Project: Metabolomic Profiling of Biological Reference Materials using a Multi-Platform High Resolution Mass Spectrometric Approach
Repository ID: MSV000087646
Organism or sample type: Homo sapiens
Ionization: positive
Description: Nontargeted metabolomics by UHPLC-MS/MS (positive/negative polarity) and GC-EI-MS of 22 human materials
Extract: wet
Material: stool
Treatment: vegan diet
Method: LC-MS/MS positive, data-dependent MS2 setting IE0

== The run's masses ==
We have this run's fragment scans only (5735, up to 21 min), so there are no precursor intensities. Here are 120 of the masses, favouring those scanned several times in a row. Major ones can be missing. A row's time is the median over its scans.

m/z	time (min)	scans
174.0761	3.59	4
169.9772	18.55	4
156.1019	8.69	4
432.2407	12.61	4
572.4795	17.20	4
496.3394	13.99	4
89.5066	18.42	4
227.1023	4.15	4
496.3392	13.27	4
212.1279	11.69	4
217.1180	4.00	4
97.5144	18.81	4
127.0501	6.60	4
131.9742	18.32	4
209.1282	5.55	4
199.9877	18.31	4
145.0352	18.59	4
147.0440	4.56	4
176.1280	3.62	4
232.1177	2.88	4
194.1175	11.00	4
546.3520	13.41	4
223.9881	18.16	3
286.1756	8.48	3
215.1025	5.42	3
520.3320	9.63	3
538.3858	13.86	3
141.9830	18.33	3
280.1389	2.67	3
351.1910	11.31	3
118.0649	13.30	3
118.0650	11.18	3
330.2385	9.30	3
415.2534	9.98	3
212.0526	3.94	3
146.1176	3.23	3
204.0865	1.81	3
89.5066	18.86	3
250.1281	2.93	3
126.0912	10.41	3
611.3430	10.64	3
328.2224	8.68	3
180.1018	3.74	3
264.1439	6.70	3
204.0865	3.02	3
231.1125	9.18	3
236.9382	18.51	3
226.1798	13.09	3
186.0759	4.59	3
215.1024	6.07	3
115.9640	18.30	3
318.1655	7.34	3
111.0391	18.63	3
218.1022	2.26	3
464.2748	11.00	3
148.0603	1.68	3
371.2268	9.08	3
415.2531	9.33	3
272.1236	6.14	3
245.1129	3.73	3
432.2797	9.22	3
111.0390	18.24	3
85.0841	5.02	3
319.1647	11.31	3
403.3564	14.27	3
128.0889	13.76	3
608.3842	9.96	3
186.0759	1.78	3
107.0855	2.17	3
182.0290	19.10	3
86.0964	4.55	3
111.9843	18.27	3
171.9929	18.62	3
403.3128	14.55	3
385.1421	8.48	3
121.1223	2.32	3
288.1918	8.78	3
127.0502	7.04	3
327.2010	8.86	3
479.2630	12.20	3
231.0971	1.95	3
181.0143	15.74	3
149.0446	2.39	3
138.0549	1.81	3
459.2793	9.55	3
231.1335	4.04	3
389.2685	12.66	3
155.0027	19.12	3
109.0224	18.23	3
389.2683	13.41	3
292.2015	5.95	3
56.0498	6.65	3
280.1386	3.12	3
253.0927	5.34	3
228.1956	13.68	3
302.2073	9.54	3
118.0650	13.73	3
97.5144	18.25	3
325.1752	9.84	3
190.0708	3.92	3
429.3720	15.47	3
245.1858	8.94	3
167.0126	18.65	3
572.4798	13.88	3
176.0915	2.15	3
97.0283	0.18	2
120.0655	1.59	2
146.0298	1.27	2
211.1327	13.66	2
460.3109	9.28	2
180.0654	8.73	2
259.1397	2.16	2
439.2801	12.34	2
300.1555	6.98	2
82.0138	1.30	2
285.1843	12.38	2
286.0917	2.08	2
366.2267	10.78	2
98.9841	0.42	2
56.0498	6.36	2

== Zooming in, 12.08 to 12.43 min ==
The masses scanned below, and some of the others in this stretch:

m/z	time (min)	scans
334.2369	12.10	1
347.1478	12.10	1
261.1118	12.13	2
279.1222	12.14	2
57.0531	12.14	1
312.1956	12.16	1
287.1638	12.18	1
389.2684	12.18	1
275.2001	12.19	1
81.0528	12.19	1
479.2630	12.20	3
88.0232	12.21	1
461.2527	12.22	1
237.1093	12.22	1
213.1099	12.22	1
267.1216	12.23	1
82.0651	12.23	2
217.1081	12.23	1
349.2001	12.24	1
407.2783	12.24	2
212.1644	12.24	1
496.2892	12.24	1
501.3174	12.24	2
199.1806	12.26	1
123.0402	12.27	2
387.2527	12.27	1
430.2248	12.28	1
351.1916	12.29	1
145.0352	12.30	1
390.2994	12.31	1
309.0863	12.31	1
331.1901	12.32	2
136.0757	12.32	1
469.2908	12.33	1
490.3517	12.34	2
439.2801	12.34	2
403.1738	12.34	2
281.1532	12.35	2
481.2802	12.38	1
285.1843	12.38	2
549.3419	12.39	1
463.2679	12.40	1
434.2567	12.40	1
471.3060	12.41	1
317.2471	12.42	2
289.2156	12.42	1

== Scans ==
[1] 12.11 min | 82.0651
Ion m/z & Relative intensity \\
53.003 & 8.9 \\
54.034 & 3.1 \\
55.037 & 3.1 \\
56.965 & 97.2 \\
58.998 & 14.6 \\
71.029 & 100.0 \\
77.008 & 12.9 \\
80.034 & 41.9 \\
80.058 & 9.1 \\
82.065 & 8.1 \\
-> Ion formula C5H8N+; adduct and structure open. This ion alone may not settle the call. Much of the strong signal is not assigned to this ion.

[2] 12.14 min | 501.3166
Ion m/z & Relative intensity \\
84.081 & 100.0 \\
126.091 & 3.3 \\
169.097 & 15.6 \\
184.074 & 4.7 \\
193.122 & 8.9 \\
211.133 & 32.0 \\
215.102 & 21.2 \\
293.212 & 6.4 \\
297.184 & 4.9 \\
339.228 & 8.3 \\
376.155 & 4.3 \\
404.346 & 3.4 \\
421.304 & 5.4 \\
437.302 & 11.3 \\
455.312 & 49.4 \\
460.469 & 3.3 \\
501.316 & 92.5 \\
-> Formula C25H44N2O8 ([M+H]+), rings plus double bonds: 5. No structure assigned.
Annotated peaks: 84.081 C5H10N+ | 169.097 C8H13N2O2+ | 193.122 C12H17O2+ | 211.133 C12H19O3+ | 215.102 C9H15N2O4+ | 339.228 C18H31N2O4+ | 437.302 C24H41N2O5+ loss of CH2O2 + H2O | 455.312 C24H43N2O6+ loss of CH2O2 | 501.316 precursor

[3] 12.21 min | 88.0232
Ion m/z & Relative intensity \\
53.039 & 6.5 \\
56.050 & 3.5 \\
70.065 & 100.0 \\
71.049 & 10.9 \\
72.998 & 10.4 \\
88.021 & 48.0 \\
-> No confident formula. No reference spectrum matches.

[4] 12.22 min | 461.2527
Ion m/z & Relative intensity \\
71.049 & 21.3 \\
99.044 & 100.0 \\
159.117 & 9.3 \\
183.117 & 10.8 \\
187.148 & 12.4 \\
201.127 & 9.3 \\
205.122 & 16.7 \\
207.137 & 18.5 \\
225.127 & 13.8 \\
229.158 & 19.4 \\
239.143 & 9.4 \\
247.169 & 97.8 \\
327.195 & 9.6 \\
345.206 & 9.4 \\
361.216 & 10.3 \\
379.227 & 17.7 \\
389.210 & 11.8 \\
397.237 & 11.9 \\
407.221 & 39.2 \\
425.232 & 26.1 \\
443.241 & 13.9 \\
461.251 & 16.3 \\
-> Ion formula C26H37O7+; adduct and structure open. (p = 0.93).
Annotated peaks: 71.049 C4H7O+ | 99.044 C5H7O2+ | 159.117 C12H15+ | 183.117 C14H15+ | 187.148 C14H19+ | 201.127 C14H17O+ | 205.122 C13H17O2+ | 207.137 C13H19O2+ | 225.127 C16H17O+ | 229.158 C16H21O+ | 239.143 C17H19O+ | 247.169 C16H23O2+ | 327.195 C21H27O3+ | 345.206 C21H29O4+ | 361.216 C25H29O2+ | 379.227 C25H31O3+ | 389.210 C26H29O3+ | 397.237 C25H33O4+ loss of CH2O2 + H2O | 407.221 C26H31O4+ loss of 3 H2O | 425.232 C26H33O5+ loss of 2 H2O | 443.241 C26H35O6+ loss of H2O | 461.251 precursor

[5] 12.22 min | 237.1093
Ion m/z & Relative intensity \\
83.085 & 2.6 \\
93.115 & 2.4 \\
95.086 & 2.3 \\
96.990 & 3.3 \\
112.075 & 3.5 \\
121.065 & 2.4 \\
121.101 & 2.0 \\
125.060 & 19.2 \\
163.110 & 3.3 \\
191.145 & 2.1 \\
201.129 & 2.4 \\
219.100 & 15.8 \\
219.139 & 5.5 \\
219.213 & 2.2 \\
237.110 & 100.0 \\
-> C11H18NaO4+; most likely C11H18O4 as [M+Na]+. No structure assigned. (p = 0.99).
Annotated peaks: 83.085 C6H11+ | 95.086 C7H11+ | 96.990 C2H2NaO3+ | 121.065 C8H9O+ | 121.101 C9H13+ | 125.060 C7H9O2+ | 163.110 C9H16NaO+ loss of C2H2O3 | 219.100 C11H16NaO3+ loss of H2O | 237.110 precursor

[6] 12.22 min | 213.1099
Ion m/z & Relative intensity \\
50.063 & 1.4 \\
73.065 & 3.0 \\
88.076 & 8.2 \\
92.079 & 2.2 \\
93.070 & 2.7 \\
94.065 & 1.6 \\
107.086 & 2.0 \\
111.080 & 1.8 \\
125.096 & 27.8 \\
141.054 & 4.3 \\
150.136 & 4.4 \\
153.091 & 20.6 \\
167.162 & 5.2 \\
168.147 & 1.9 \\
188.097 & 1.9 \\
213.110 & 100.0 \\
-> Small ions: 141.054 C7H9O3+, 94.065 C6H8N+, 88.076 C4H10NO+, 73.065 C4H9O+. No confident formula. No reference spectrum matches.

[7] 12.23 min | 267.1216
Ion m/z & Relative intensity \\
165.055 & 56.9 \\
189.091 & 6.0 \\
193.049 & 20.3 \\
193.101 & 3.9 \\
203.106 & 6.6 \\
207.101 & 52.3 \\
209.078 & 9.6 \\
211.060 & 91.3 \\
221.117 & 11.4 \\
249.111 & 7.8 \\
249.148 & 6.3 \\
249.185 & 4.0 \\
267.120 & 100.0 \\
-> Precursor loses CH2O2 to 221.117, C4H8 to 211.060, C2H4O2 to 207.101. Candidate ion formulas, none certain: C14H19O5+ 0.88. If C14H19O5+: assigned product ions: 249.111 C14H17O4+, 221.117 C13H17O3+, 211.060 C10H11O5+, 207.101 C12H15O3+, 203.106 C13H15O2+, 193.049 C10H9O4+, 189.091 C12H13O2+, 165.055 C9H9O3+. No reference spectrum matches. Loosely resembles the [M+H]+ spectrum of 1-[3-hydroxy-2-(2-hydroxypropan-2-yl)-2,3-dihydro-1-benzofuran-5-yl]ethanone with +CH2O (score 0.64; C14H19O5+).

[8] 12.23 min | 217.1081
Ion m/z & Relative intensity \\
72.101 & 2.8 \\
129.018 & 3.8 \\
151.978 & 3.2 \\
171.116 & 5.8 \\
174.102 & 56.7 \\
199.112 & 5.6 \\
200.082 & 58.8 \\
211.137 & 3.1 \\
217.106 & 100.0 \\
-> Precursor loses NH3 to 200.082, HNCO to 174.102. Candidate ion formulas, none certain: C11H13N4O+ 0.96. If right, neutral C11H12N4O, [M+H]+. If C11H13N4O+: peaks explained: 200.082 C11H10N3O+, 174.102 C10H12N3+. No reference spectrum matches.

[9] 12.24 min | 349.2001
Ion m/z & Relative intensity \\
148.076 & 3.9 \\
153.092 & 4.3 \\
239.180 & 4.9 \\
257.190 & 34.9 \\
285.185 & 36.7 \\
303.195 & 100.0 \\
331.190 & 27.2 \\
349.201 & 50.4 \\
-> C20H29O5+; most likely C20H28O5 as [M+H]+. No structure assigned. (p = 0.96).
Chance of each structure for C20H28O5 [M+H]+: Gibberellin A53, C=C1CC23CC1(O)CCC2C1(C)CCCC(C)(C(=O)O)C1C3C(=O)O (0.14) | C=C1C(=O)OC23CCC4C(C)(C(=O)O)CCCC4(C)C2CCC1(O)C3 (0.09) | something else (0.77)
Annotated peaks: 153.092 C9H13O2+ | 239.180 C18H23+ | 257.190 C18H25O+ loss of C2H4O4 | 285.185 C19H25O2+ loss of CH2O2 + H2O | 303.195 C19H27O3+ loss of CH2O2 | 331.190 C20H27O4+ loss of H2O | 349.201 precursor

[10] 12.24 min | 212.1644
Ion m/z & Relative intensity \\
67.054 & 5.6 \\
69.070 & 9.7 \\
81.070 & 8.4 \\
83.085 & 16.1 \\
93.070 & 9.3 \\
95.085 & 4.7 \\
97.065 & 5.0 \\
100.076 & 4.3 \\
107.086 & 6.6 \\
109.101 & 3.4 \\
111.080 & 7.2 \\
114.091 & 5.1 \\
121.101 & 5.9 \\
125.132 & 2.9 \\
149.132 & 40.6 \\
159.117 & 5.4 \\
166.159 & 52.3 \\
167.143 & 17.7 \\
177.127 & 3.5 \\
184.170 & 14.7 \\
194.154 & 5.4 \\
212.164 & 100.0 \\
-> Ion formula C12H22NO2+; adduct and structure open. (p = 1.00).
Chance of each structure: azacyclotridecane-2,13-dione, O=C1CCCCCCCCCCC(=O)N1 as [M+H]+ (0.16) | 12-amino-12-oxododecanoic acid, NC(=O)CCCCCCCCCCC(=O)O as [M+H-H2O]+ (in silico) (0.09) | something else (0.75)
Annotated peaks: 67.054 C5H7+ | 69.070 C5H9+ | 81.070 C6H9+ | 83.085 C6H11+ | 93.070 C7H9+ | 95.085 C7H11+ | 97.065 C6H9O+ | 100.076 C5H10NO+ | 107.086 C8H11+ | 109.101 C8H13+ | 111.080 C7H11O+ | 114.091 C6H12NO+ loss of C6H10O | 121.101 C9H13+ loss of C3H9NO2 | 125.132 C9H17+ loss of C3H5NO2 | 149.132 C11H17+ loss of CH5NO2 | 159.117 C12H15+ loss of 2 H2O + NH3 | 166.159 C11H20N+ loss of CH2O2 | 167.143 C11H19O+ loss of CH3NO | 177.127 C12H17O+ loss of H2O + NH3 | 184.170 C11H22NO+ loss of CO | 194.154 C12H20NO+ loss of H2O | 212.164 precursor

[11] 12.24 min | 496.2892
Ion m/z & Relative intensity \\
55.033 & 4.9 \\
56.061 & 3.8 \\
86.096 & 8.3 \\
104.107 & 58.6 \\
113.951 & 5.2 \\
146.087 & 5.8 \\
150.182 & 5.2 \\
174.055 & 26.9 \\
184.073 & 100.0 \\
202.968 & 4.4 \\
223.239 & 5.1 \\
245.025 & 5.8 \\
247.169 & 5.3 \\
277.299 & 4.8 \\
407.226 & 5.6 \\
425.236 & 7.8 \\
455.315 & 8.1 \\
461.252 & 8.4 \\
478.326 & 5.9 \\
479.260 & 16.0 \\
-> Candidate ion formulas, none certain: C26H42NO8+ 0.60. If C26H42NO8+: assigned ions: 461.252 C26H37O7+, 247.169 C16H23O2+, 174.055 C10H8NO2+. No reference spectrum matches.

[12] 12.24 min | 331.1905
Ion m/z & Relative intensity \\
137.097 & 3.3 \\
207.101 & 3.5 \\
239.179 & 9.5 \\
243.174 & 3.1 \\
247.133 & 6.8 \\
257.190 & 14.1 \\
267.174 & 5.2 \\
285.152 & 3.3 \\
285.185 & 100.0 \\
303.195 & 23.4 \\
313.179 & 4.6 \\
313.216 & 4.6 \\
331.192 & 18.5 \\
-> Elutes with scan 9, and together they fit one molecule, C20H28O5, as [M+H]+ there and [M+H-H2O]+ here. The ion is then C20H27O4+.
Annotated peaks: 239.179 C18H23+ loss of C2H4O4 | 247.133 C15H19O3+ loss of C5H8O | 257.190 C18H25O+ loss of C2H2O3 | 267.174 C19H23O+ loss of CH2O2 + H2O | 285.185 C19H25O2+ loss of CH2O2 | 303.195 C19H27O3+ loss of CO | 313.179 C20H25O3+ loss of H2O | 331.192 precursor

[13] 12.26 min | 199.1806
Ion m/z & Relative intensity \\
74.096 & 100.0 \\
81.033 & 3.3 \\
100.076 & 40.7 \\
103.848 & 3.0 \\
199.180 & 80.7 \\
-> C11H23N2O+; most likely C11H22N2O as [M+H]+. No structure assigned. (p = 0.91). Likely class: Organic carbonic acids and derivatives.
Chance of each structure for C11H22N2O [M+H]+: 3-cyclohexyl-1,1-diethylurea, CCN(CC)C(=O)NC1CCCCC1 (0.43) | something else (0.57)
Annotated peaks: 74.096 C4H12N+ | 100.076 C5H10NO+ loss of C6H13N | 199.180 precursor

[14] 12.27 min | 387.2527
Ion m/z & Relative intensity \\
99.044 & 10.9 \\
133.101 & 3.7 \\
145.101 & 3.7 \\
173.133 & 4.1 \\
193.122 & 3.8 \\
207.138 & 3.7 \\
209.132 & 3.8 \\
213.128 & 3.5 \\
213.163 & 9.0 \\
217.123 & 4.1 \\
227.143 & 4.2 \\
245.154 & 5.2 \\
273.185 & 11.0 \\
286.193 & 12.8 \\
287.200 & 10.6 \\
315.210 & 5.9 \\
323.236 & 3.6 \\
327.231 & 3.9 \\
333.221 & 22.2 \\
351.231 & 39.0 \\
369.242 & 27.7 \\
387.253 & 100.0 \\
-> Ion formula C24H35O4+; adduct and structure open. (p = 0.99). Likely class: Steroids and steroid derivatives.
Annotated peaks: 99.044 C5H7O2+ | 133.101 C10H13+ | 145.101 C11H13+ | 173.133 C13H17+ | 193.122 C12H17O2+ | 207.138 C13H19O2+ | 209.132 C16H17+ | 213.128 C15H17O+ | 213.163 C16H21+ | 217.123 C14H17O2+ | 227.143 C16H19O+ | 245.154 C16H21O2+ | 273.185 C18H25O2+ | 286.193 C19H26O2+• | 287.200 C19H27O2+ | 315.210 C24H27+ | 323.236 C23H31O+ loss of CH2O2 + H2O | 327.231 C22H31O2+ loss of C2H4O2 | 333.221 C24H29O+ loss of 3 H2O | 351.231 C24H31O2+ loss of 2 H2O | 369.242 C24H33O3+ loss of H2O | 387.253 precursor

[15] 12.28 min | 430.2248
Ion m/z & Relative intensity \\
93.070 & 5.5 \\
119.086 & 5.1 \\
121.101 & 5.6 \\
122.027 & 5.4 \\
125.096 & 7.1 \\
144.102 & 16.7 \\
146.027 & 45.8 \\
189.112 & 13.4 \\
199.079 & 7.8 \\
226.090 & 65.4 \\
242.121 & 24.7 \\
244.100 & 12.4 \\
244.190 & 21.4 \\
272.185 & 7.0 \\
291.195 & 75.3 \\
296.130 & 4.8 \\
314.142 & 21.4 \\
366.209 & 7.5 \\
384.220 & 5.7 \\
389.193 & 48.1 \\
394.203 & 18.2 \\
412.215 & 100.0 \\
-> C21H36NO6S+; most likely C21H35NO6S as [M+H]+. No structure assigned. (p = 0.95).
Annotated peaks: 93.070 C7H9+ | 119.086 C9H11+ | 121.101 C9H13+ | 122.027 C3H8NO2S+ | 125.096 C8H13O+ | 144.102 C7H14NO2+ | 146.027 C5H8NO2S+ | 189.112 C9H17O4+ | 199.079 C10H15O2S+ | 226.090 C11H16NO2S+ | 242.121 C12H20NO2S+ | 244.100 C11H18NO3S+ | 244.190 C13H26NO3+ | 272.185 C14H26NO4+ | 291.195 C18H27O3+ | 314.142 C15H24NO4S+ | 366.209 C20H32NO3S+ loss of CH2O2 + H2O | 384.220 C20H34NO4S+ loss of CH2O2 | 394.203 C21H32NO4S+ loss of 2 H2O | 412.215 C21H34NO5S+ loss of H2O

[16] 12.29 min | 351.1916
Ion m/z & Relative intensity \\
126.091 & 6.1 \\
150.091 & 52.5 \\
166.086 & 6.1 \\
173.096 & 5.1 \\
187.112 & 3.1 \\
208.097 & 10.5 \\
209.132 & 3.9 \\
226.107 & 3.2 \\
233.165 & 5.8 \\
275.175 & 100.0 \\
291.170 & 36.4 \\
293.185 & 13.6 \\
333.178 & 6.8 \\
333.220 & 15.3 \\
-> Ion formula probably C18H27N2O5+. (p = 0.58).
Annotated peaks: 126.091 C7H12NO+ | 150.091 C9H12NO+ | 166.086 C9H12NO2+ | 173.096 C12H13O+ | 208.097 C11H14NO3+ | 233.165 C14H21N2O+ | 275.175 C16H23N2O2+ loss of C2H4O3 | 291.170 C16H23N2O3+ loss of C2H4O2 | 293.185 C16H25N2O3+ loss of C2H2O2

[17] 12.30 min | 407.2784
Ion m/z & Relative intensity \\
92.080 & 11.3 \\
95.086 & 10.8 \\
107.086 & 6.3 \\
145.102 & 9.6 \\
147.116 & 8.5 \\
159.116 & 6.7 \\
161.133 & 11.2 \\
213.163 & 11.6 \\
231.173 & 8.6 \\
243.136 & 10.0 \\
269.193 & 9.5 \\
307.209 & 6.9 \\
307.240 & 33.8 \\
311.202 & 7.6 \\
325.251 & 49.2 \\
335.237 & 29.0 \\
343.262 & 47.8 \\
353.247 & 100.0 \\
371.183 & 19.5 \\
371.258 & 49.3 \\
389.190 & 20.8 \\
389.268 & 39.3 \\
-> C24H39O5+; most likely C24H38O5 as [M+H]+. No structure assigned. (p = 0.92).
Chance of each structure for C24H38O5 [M+H]+: 3alpha,12beta-Dihydroxy-11-oxo-5beta-cholan-24-oic Acid, CC(CCC(=O)O)C1CCC2C3CCC4CC(O)CCC4(C)C3C(=O)C(O)C12C (0.05) | 3-alpha-7-beta-12-keto, CC(CCC(=O)O)C1CCC2C3C(O)CC4CC(O)CCC4(C)C3CC(=O)C12C (0.05) | 3alpha,9alpha-Dihydroxy-11-oxo-5beta-cholan-24-oic Acid, CC(CCC(=O)O)C1CCC2C3CCC4CC(O)CCC4(C)C3(O)C(=O)CC12C (0.04) | CC(CCC(=O)O)C1CCC2C3C(O)C(=O)C4CC(O)CCC4(C)C3CCC12C (0.03) | something else (0.83)
Annotated peaks: 95.086 C7H11+ | 107.086 C8H11+ | 145.102 C11H13+ | 147.116 C11H15+ | 159.116 C12H15+ | 161.133 C12H17+ | 231.173 C16H23O+ | 325.251 C23H33O+ | 335.237 C24H31O+ | 343.262 C23H35O2+ loss of CH2O2 + H2O | 353.247 C24H33O2+ loss of 3 H2O | 371.258 C24H35O3+ loss of 2 H2O | 389.268 C24H37O4+ loss of H2O

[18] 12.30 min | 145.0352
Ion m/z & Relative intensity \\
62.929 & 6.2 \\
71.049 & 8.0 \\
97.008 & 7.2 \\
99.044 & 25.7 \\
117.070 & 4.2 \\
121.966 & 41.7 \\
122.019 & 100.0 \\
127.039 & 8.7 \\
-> Small ions: 99.044 C5H7O2+, 71.049 C4H7O+. No confident formula. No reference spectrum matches.

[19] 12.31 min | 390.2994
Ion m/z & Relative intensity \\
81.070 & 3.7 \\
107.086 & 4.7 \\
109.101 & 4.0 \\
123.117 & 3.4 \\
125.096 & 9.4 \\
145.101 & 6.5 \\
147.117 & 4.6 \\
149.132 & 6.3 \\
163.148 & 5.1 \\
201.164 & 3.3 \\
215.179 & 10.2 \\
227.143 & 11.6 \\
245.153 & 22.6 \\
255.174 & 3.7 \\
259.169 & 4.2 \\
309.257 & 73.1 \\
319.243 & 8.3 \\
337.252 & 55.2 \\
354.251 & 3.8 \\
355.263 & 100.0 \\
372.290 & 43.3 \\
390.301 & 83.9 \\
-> Ion formula C24H40NO3+; adduct and structure open. (p = 0.98). Likely class: Steroids and steroid derivatives.
Annotated peaks: 107.086 C8H11+ | 125.096 C8H13O+ | 145.101 C11H13+ | 147.117 C11H15+ | 149.132 C11H17+ | 163.148 C12H19+ | 215.179 C16H23+ | 245.153 C16H21O2+ | 259.169 C17H23O2+ | 309.257 C23H33+ | 319.243 C24H31+ | 337.252 C24H33O+ loss of 2 H2O + NH3 | 355.263 C24H35O2+ loss of H2O + NH3 | 372.290 C24H38NO2+ loss of H2O | 390.301 precursor

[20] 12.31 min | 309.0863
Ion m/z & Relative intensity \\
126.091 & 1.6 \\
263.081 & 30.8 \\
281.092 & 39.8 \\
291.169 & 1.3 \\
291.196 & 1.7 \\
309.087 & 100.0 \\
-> [M+H]+ of C17H12N2O4, probably Flazin, O=C(O)c1cc2c([nH]c3ccccc32)c(-c2ccc(CO)o2)n1. (p = 0.75).
Chance of each structure for C17H12N2O4 [M+H]+: Flazin, O=C(O)c1cc2c([nH]c3ccccc32)c(-c2ccc(CO)o2)n1 (0.75) | something else (0.25)
Annotated peaks: 263.081 C16H11N2O2+ loss of CH2O2 | 281.092 C16H13N2O3+ loss of CO | 309.087 precursor

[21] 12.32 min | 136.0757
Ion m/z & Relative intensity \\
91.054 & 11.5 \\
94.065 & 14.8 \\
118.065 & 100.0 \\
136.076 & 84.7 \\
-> Ion formula C8H10NO+; adduct and structure open. (p = 1.00).
Annotated peaks: 91.054 C7H7+ loss of CH3NO | 94.065 C6H8N+ loss of C2H2O | 118.065 C8H8N+ loss of H2O | 136.076 precursor

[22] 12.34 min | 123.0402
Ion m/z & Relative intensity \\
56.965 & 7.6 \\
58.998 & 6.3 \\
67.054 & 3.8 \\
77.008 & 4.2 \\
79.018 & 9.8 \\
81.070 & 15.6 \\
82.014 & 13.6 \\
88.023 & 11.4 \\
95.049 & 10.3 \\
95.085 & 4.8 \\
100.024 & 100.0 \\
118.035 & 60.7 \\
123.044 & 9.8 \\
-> Probably not a sample metabolite as such: magnesium adduct ion, MgC4H7N2O+. (p = 0.92)

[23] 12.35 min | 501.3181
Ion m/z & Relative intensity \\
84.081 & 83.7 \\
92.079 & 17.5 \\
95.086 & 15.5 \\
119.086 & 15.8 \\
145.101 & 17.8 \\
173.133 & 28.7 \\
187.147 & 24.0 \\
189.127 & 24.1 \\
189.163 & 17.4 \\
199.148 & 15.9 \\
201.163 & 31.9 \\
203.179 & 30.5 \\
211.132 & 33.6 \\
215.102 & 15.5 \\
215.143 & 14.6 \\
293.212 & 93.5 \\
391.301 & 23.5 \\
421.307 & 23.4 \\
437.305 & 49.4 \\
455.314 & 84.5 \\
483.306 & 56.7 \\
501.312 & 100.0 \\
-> Precursor loses CH2O2 to 455.314. Small ions: 173.133 C13H17+, 145.101 C11H13+, 119.086 C9H11+, 95.086 C7H11+, 84.081 C5H10N+. Often a marker: 84.081 (lysine or pipecolate immonium); isomers are possible. No confident formula. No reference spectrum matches.

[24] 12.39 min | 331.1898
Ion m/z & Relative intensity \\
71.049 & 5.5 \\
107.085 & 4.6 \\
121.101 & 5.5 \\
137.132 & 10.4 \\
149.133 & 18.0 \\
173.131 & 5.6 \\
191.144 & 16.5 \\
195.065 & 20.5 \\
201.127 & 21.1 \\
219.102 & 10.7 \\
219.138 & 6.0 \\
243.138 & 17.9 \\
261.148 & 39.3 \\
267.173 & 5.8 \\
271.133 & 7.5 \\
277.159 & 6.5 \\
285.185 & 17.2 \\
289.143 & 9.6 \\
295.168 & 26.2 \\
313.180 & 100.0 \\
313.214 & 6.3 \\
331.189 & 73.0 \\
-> Elutes with scan 9, and together they fit one molecule, C20H28O5, as [M+H]+ there and [M+H-H2O]+ here. So this ion is probably C20H27O4+.
Annotated peaks: 71.049 C4H7O+ | 107.085 C8H11+ | 121.101 C9H13+ | 137.132 C10H17+ | 149.133 C11H17+ | 191.144 C13H19O+ | 195.065 C10H11O4+ | 201.127 C14H17O+ | 219.102 C13H15O3+ | 219.138 C14H19O2+ | 243.138 C16H19O2+ loss of C4H8O2 | 261.148 C16H21O3+ loss of C4H6O | 267.173 C19H23O+ loss of CH2O2 + H2O | 271.133 C17H19O3+ loss of C3H8O | 277.159 C20H21O+ loss of 3 H2O | 285.185 C19H25O2+ loss of CH2O2 | 289.143 C17H21O4+ loss of C3H6 | 295.168 C20H23O2+ loss of 2 H2O | 313.180 C20H25O3+ loss of H2O | 331.189 precursor

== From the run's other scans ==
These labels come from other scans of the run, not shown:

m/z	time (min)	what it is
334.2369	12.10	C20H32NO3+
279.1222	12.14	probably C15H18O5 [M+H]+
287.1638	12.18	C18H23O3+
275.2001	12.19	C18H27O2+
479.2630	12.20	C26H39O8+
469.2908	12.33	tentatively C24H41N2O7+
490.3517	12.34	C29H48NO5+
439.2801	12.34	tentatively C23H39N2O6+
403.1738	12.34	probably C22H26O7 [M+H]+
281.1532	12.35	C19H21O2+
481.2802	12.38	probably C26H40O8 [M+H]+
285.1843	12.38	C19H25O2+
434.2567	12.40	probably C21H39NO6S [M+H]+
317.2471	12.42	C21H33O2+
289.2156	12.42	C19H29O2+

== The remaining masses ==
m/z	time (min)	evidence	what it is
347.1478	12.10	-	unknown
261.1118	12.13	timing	probably [M+H-H2O]+ of the molecule that gives 279.1222 (C15H18O5)
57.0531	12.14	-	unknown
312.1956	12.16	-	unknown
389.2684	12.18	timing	probably [M+H-H2O]+ of the molecule that gives 407.2783 (C24H38O5)
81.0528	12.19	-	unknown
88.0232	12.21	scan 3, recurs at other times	unknown (perhaps background, or a peak's tail)
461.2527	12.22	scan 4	C26H37O7+
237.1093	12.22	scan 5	probably C11H18O4 [M+Na]+
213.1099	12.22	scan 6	unknown
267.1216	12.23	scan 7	unknown
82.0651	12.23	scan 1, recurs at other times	probably C5H8N+ (the spectrum may be mixed) (perhaps background, or a peak's tail)
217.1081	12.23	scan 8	unknown
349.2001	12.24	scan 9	probably C20H28O5 [M+H]+
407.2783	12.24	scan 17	probably C24H38O5 [M+H]+
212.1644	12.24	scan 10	C12H22NO2+
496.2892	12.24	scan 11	unknown
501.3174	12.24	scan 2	probably C25H44N2O8 [M+H]+
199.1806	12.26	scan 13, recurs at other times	probably C11H22N2O [M+H]+ (perhaps background, or a peak's tail)
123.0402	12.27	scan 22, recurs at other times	probably a magnesium adduct ion (perhaps background, or a peak's tail)
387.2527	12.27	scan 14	C24H35O4+
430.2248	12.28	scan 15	probably C21H35NO6S [M+H]+
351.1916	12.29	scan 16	tentatively C18H27N2O5+
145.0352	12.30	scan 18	unknown
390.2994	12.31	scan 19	C24H40NO3+
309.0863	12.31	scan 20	likely Flazin, C17H12N2O4 [M+H]+
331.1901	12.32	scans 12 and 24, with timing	probably [M+H-H2O]+ of the molecule that gives 349.2001 (C20H28O5)
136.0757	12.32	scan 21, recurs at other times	C8H10NO+ (perhaps background, or a peak's tail)
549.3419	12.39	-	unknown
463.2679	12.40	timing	probably [M+H-H2O]+ of the molecule that gives 481.2802 (C26H40O8)
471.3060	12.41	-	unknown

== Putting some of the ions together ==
- At 12.14 min, 2 masses probably come from one molecule, C15H18O5: 279.1222 [M+H]+ and 261.1118 [M+H-H2O]+.
- At 12.24 min, 2 masses probably come from one molecule, C20H28O5: 349.2001 [M+H]+ and 331.1901 [M+H-H2O]+.
- At 12.24 min, 2 masses probably come from one molecule, C24H38O5: 407.2783 [M+H]+ and 389.2684 [M+H-H2O]+.
- At 12.38 min, 2 masses probably come from one molecule, C26H40O8: 481.2802 [M+H]+ and 463.2679 [M+H-H2O]+.